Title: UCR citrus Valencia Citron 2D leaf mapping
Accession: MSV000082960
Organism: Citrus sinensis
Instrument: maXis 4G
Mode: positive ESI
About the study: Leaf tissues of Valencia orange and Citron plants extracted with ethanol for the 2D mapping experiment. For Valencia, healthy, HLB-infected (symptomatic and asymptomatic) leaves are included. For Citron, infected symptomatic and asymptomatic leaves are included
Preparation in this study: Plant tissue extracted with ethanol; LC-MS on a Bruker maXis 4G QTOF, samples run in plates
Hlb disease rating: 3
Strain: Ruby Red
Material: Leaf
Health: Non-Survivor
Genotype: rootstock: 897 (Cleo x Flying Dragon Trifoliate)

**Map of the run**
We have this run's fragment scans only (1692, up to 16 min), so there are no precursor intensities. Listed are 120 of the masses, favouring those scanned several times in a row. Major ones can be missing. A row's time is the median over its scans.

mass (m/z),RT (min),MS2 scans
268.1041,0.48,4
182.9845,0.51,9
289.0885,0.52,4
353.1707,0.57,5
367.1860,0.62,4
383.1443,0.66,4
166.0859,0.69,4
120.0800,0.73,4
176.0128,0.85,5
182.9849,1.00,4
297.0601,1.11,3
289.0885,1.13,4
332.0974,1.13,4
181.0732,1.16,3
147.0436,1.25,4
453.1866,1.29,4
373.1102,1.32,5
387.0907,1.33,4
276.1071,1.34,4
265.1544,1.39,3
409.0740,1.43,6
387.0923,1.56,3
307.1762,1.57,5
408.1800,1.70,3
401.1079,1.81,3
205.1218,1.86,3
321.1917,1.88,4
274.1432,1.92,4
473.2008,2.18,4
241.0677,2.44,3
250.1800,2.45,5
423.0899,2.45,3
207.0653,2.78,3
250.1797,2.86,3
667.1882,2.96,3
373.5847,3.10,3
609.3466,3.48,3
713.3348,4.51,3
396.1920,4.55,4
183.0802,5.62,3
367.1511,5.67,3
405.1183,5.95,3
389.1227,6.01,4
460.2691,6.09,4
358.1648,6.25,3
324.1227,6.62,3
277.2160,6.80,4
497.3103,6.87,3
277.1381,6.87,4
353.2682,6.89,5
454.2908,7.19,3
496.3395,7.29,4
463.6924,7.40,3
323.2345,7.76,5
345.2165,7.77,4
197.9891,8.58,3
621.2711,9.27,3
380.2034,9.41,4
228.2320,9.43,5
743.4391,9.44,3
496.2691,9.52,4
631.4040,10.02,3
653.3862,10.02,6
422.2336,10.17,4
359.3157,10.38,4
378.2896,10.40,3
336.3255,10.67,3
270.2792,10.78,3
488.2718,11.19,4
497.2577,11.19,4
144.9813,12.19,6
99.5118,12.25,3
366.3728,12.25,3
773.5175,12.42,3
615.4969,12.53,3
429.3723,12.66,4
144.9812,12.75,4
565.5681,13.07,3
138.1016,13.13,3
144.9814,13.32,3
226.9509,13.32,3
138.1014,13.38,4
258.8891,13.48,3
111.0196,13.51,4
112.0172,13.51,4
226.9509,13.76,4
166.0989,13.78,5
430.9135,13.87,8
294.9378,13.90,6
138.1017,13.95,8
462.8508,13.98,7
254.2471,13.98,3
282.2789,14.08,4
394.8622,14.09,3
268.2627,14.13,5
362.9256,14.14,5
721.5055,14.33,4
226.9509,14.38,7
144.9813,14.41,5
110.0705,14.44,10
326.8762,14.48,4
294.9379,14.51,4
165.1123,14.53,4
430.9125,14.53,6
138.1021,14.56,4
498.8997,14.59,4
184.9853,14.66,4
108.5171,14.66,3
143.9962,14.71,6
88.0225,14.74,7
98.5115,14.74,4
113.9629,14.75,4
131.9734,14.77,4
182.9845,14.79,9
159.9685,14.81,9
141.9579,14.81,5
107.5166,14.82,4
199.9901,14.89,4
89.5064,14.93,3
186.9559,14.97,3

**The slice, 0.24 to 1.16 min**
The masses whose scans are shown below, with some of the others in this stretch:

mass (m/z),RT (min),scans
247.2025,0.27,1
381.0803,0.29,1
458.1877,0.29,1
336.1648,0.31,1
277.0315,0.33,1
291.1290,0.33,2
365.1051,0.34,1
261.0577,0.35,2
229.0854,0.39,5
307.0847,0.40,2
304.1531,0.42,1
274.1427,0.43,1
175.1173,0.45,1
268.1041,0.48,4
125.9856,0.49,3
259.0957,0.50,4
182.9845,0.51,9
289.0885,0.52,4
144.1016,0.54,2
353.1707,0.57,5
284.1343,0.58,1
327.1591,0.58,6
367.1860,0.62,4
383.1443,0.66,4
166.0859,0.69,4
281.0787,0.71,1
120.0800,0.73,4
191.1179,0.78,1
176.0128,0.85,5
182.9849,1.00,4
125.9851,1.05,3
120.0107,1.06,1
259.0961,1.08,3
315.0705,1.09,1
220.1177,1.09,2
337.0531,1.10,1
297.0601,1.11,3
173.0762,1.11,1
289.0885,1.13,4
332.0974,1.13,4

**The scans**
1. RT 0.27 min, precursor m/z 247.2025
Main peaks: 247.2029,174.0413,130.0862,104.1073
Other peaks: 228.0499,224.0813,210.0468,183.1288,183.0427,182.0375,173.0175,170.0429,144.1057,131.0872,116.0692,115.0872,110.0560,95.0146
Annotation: Small ions: 116.0692 C5H10NO2+, 104.1073 C5H14NO+. Commonly read as 104.1073 (choline), though other structures fit. Formula candidates: C12H27N2O3+ 0.08. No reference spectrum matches.

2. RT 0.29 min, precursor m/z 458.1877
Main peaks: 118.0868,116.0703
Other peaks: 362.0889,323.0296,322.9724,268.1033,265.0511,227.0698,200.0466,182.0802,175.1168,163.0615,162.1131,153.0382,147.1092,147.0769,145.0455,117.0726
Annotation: Best ion formula, uncertain: C17H32NO13+. Estimated probability 0.56.
Peaks: 118.0868 C5H12NO2+; 116.0703 C5H10NO2+
Chance of each structure for C17H31NO13 [M+H]+: CC(C)(OCC1OC(OC2OC(CO)C(O)C(O)C2O)C(O)C(O)C1O)C(N)C(=O)O (20%); OCC1NCC(O)C1OC1OC(CO)C(OC2OC(CO)C(O)C(O)C2O)C(O)C1O (in silico) (3%); none of these (77%)

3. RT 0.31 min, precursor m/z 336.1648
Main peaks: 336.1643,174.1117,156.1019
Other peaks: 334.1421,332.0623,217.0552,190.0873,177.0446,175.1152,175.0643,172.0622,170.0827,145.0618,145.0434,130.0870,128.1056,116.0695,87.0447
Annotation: Likely formula C14H25NO8 ([M+H]+, ion C14H26NO8+). Estimated probability 0.81.
Peaks: 336.1643 C14H26NO8+ (precursor); 174.1117 C8H16NO3+; 156.1019 C8H14NO2+; 128.1056 C7H14NO+

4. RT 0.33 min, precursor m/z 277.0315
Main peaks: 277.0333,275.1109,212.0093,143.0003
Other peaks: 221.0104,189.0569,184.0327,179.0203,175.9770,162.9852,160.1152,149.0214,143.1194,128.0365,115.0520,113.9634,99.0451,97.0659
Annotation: Best ion formula, uncertain: C8H14KO8+. This ion alone may not settle the call.

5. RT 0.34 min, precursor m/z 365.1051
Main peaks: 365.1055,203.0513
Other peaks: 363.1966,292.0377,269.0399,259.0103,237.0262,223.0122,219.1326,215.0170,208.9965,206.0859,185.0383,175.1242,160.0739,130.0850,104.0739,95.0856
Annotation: Best ion formula, uncertain: C12H22NaO11+. A better scan would help confirm this.

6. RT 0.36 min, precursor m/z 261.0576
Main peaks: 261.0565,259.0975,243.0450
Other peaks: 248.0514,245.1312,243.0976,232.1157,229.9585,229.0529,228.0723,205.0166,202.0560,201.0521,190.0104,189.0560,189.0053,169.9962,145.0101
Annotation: Best ion formula, uncertain: C8H14NaO8+. This ion alone may not settle the call.

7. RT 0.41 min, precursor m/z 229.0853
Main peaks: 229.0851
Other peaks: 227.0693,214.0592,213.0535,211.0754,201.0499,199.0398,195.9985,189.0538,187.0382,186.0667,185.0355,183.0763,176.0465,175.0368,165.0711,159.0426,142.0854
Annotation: The ion is C14H13O3+.

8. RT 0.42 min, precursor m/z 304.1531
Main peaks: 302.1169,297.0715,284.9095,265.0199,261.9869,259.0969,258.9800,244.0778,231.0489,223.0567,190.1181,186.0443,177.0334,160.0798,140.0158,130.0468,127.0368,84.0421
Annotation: Best ion formula, uncertain: C17H22NO4+. A better scan would help confirm this. Much of the strong signal is not assigned to this ion.

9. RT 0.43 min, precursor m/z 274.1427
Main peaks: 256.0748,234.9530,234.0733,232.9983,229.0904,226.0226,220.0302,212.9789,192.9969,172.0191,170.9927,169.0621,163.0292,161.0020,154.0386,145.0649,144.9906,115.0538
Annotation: Best ion formula, uncertain: C16H20NO3+. A better scan would help confirm this. Much of the strong signal is not assigned to this ion.

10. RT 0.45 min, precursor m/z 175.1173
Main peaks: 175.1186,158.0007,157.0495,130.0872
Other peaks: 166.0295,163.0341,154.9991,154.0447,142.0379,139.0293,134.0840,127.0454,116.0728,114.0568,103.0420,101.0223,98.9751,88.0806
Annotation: Best ion formula, uncertain: C6H15N4O2+. A better scan would help confirm this.

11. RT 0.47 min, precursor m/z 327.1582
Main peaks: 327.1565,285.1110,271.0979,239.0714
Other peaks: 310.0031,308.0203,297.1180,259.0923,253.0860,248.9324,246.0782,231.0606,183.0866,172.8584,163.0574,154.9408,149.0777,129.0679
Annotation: Best ion formula, uncertain: C20H23O4+.

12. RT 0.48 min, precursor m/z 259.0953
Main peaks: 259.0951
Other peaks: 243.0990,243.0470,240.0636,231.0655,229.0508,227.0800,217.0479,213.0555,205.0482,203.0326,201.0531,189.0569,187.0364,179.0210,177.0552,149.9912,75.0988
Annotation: Best ion formula, uncertain: C15H15O4+. Estimated probability 0.87.
Peaks: 259.0951 C15H15O4+ (precursor); 231.0655 C13H11O4+; 229.0508 C13H9O4+; 217.0479 C12H9O4+; 213.0555 C13H9O3+; 205.0482 C11H9O4+; 203.0326 C11H7O4+; 201.0531 C12H9O3+; 177.0552 C10H9O3+
Chance of each structure for C15H14O4 [M+H]+: 5-Methoxyseselin, COc1cc2c(c3oc(=O)ccc13)C=CC(C)(C)O2 (7%); 4-methoxy-8,8-dimethylpyrano[2,3-f]chromen-2-one, COc1cc(=O)oc2c3c(ccc12)OC(C)(C)C=C3 (5%); Alloxanthoxyletin, COc1cc2oc(=O)ccc2c2c1C=CC(C)(C)O2 (5%); none of these (83%)

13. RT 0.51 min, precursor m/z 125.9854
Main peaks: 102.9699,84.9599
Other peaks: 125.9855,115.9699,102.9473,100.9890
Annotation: Likely calcium adduct ion: CaC3H4NO2+. Estimated probability 0.74.

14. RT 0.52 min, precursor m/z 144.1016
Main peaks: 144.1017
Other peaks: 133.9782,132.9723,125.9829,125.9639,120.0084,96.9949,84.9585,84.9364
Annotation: Best ion formula, uncertain: C7H14NO2+.

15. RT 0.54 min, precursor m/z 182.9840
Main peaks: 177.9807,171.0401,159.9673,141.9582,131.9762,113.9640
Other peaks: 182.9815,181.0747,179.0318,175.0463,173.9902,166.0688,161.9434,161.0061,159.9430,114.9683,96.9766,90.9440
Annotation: Likely inorganic or metal-containing ion. A better scan would help confirm this. Estimated probability 0.78.

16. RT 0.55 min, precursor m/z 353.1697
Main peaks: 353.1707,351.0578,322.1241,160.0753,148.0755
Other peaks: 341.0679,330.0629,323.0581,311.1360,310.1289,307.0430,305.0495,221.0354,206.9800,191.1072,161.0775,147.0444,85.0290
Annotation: [M+H]+ of C17H24N2O6; a weak lead is CNCCc1c[nH]c2ccc(OC3OC(CO)C(O)C(O)C3O)cc12 or something close to it. A better scan would help confirm this. Estimated probability 0.58.
Peaks: 353.1707 C17H25N2O6+ (precursor); 310.1289 C15H20NO6+; 191.1072 C12H15O2+; 160.0753 C10H10NO+; 148.0755 C9H10NO+; 147.0444 C9H7O2+; 85.0290 C4H5O2+

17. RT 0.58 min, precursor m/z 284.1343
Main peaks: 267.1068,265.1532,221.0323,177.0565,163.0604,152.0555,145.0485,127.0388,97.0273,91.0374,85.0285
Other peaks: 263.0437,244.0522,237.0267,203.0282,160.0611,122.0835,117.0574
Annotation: Best ion formula, uncertain: C10H22NO8+. This ion alone may not settle the call. Estimated probability 0.58.
Peaks: 267.1068 C10H19O8+; 163.0604 C6H11O5+; 152.0555 C4H10NO5+; 145.0485 C6H9O4+; 127.0388 C6H7O3+; 97.0273 C5H5O2+; 91.0374 C3H7O3+; 85.0285 C4H5O2+

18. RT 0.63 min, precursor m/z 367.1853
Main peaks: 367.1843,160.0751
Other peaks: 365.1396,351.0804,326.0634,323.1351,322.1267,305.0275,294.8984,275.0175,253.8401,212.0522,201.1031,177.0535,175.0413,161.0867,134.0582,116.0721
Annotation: Likely formula C18H26N2O6 ([M+H]+, ion C18H27N2O6+). A better scan would help confirm this. Estimated probability 0.93.
Peaks: 367.1843 C18H27N2O6+ (precursor); 322.1267 C16H20NO6+; 201.1031 C12H13N2O+; 177.0535 C10H9O3+; 160.0751 C10H10NO+
Chance of each structure for C18H26N2O6 [M+H]+: CN(C)CCc1c[nH]c2ccc(OC3OC(CO)C(O)C(O)C3O)cc12 (48%); CN(C)CCc1c[nH]c2cc(OC3OC(CO)C(O)C(O)C3O)ccc12 (17%); none of these (35%)

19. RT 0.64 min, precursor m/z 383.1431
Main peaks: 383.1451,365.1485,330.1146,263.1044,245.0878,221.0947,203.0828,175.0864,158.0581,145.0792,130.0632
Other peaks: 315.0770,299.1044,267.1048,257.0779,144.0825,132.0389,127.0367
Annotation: Likely formula C17H22N2O8 ([M+H]+, ion C17H23N2O8+). A better scan would help confirm this. Estimated probability 0.86.
Peaks: 383.1451 C17H23N2O8+ (precursor); 299.1044 C16H15N2O4+; 267.1048 C10H19O8+; 263.1044 C13H15N2O4+; 257.0779 C10H13N2O6+; 221.0947 C16H13O+; 203.0828 C11H11N2O2+; 175.0864 C10H11N2O+

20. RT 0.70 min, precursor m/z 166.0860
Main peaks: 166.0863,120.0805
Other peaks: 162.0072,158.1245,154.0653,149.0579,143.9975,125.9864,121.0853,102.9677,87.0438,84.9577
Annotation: C9H11NO2, seen as [M+H]+; assigned to Phenylalanine, NC(Cc1ccccc1)C(=O)O. A better scan would help confirm this. Estimated probability 0.90.
Peaks: 166.0863 C9H12NO2+ (precursor); 120.0805 C8H10N+ phenylalanine immonium
Chance of each structure for C9H11NO2 [M+H]+: Phenylalanine, NC(Cc1ccccc1)C(=O)O (90%); none of these (10%)

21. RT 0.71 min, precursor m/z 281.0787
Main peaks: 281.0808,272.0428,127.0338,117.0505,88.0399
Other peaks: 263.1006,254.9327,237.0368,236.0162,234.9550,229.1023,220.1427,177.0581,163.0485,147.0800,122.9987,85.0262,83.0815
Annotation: The ion is C15H14NaO4+. This ion alone may not settle the call. Much of the strong signal is not assigned to this ion.

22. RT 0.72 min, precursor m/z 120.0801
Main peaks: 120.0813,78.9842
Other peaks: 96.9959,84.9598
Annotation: Best ion formula, uncertain: C8H10N+. A better scan would help confirm this.

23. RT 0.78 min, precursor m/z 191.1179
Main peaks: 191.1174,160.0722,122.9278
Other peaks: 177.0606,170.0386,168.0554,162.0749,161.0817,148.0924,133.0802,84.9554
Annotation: The ion is C11H15N2O+. A better scan would help confirm this. Much of the strong signal is not assigned to this ion.

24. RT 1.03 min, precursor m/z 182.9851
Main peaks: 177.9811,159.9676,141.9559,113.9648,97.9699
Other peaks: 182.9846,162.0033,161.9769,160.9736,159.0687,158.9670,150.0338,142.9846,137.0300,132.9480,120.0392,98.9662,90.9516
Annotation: Likely inorganic or metal-containing ion. Estimated probability 0.80.

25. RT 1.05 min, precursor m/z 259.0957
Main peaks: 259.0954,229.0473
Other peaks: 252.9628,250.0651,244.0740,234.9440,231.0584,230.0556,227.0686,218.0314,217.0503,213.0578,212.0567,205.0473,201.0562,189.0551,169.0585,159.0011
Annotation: Best ion formula, uncertain: C15H15O4+. Estimated probability 0.84.
Peaks: 259.0954 C15H15O4+ (precursor); 229.0473 C13H9O4+; 227.0686 C14H11O3+; 217.0503 C12H9O4+; 201.0562 C12H9O3+; 189.0551 C11H9O3+
Chance of each structure for C15H14O4 [M+H]+: 4-methoxy-8,8-dimethylpyrano[2,3-f]chromen-2-one, COc1cc(=O)oc2c3c(ccc12)OC(C)(C)C=C3 (10%); 5-Methoxyseselin, COc1cc2c(c3oc(=O)ccc13)C=CC(C)(C)O2 (6%); Xanthoxyletin, COc1c2c(cc3oc(=O)ccc13)OC(C)(C)C=C2 (6%); none of these (78%)

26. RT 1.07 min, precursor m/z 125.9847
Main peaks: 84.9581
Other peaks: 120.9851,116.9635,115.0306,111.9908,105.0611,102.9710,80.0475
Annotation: Likely calcium adduct ion: CaC3H4NO2+. Estimated probability 0.89.

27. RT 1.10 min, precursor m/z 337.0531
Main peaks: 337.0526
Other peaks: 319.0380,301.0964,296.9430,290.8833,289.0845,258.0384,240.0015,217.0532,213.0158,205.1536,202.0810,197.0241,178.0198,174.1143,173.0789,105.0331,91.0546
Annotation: The ion is C13H14NaO9+. This ion alone may not settle the call.

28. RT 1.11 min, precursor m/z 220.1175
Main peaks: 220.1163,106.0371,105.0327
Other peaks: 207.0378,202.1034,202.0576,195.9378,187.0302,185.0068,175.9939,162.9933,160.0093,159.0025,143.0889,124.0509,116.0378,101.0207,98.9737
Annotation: The ion is C9H18NO5+. A better scan would help confirm this.

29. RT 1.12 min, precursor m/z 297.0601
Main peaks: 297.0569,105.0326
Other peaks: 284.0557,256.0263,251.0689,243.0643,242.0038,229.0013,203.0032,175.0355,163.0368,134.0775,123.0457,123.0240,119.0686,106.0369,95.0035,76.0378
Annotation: Likely formula C13H12O8 ([M+H]+, ion C13H13O8+). A better scan would help confirm this. Estimated probability 0.72.
Peaks: 297.0569 C13H13O8+ (precursor); 105.0326 C7H5O+
Chance of each structure for C13H12O8 [M+H]+: 2-(2-benzoyloxy-2-oxoethyl)-2-hydroxybutanedioic acid, O=C(O)CC(O)(CC(=O)OC(=O)c1ccccc1)C(=O)O (8%); 2-benzoyloxypropane-1,2,3-tricarboxylic acid, O=C(O)CC(CC(=O)O)(OC(=O)c1ccccc1)C(=O)O (5%); none of these (87%)

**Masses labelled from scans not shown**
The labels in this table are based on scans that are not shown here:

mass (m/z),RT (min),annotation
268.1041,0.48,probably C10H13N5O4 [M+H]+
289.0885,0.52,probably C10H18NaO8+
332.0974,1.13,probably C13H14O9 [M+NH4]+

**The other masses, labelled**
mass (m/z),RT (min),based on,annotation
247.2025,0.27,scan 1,unknown
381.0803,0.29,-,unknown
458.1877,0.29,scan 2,tentatively C17H32NO13+
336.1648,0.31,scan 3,probably C14H25NO8 [M+H]+
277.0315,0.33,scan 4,tentatively C8H14KO8+
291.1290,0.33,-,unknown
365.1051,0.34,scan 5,tentatively C12H22NaO11+
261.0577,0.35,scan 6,tentatively C8H14NaO8+
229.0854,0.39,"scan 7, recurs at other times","probably C14H13O3+ (perhaps background, or a peak's tail)"
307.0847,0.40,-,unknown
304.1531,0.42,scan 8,tentatively C17H22NO4+ (the spectrum may be mixed)
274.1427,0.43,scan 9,tentatively C16H20NO3+ (the spectrum may be mixed)
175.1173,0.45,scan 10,tentatively C6H15N4O2+
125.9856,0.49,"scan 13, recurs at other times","probably a calcium adduct ion (perhaps background, or a peak's tail)"
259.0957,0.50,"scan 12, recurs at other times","tentatively C15H15O4+ (perhaps background, or a peak's tail)"
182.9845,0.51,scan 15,probably an inorganic or metal-containing ion
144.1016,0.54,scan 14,tentatively C7H14NO2+
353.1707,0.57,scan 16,"tentatively CNCCc1c[nH]c2ccc(OC3OC(CO)C(O)C(O)C3O)cc12 or an isomer, C17H24N2O6 [M+H]+"
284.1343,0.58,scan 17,tentatively C10H22NO8+
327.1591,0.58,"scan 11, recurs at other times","tentatively C20H23O4+ (perhaps background, or a peak's tail)"
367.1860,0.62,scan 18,probably C18H26N2O6 [M+H]+
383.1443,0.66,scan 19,probably C17H22N2O8 [M+H]+
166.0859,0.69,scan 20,"likely Phenylalanine, C9H11NO2 [M+H]+"
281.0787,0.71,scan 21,probably C15H14NaO4+ (the spectrum may be mixed)
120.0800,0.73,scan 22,tentatively C8H10N+
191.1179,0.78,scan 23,probably C11H15N2O+ (the spectrum may be mixed)
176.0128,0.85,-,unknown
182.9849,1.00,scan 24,probably an inorganic or metal-containing ion
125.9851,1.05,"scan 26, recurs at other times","probably a calcium adduct ion (perhaps background, or a peak's tail)"
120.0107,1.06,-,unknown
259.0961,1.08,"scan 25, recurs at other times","tentatively C15H15O4+ (perhaps background, or a peak's tail)"
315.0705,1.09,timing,probably [M+H]+ of the molecule that gives 332.0974 (C13H14O9)
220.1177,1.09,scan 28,probably C9H18NO5+
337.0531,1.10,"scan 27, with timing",probably [M+Na]+ of the molecule that gives 332.0974 (C13H14O9)
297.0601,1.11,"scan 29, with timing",probably [M+H-H2O]+ of the molecule that gives 332.0974 (C13H14O9)
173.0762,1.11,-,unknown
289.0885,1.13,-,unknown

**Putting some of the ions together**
- At 1.13 min, 4 masses probably come from one molecule, C13H14O9: 332.0974 [M+NH4]+, 315.0705 [M+H]+, 337.0531 [M+Na]+ and 297.0601 [M+H-H2O]+.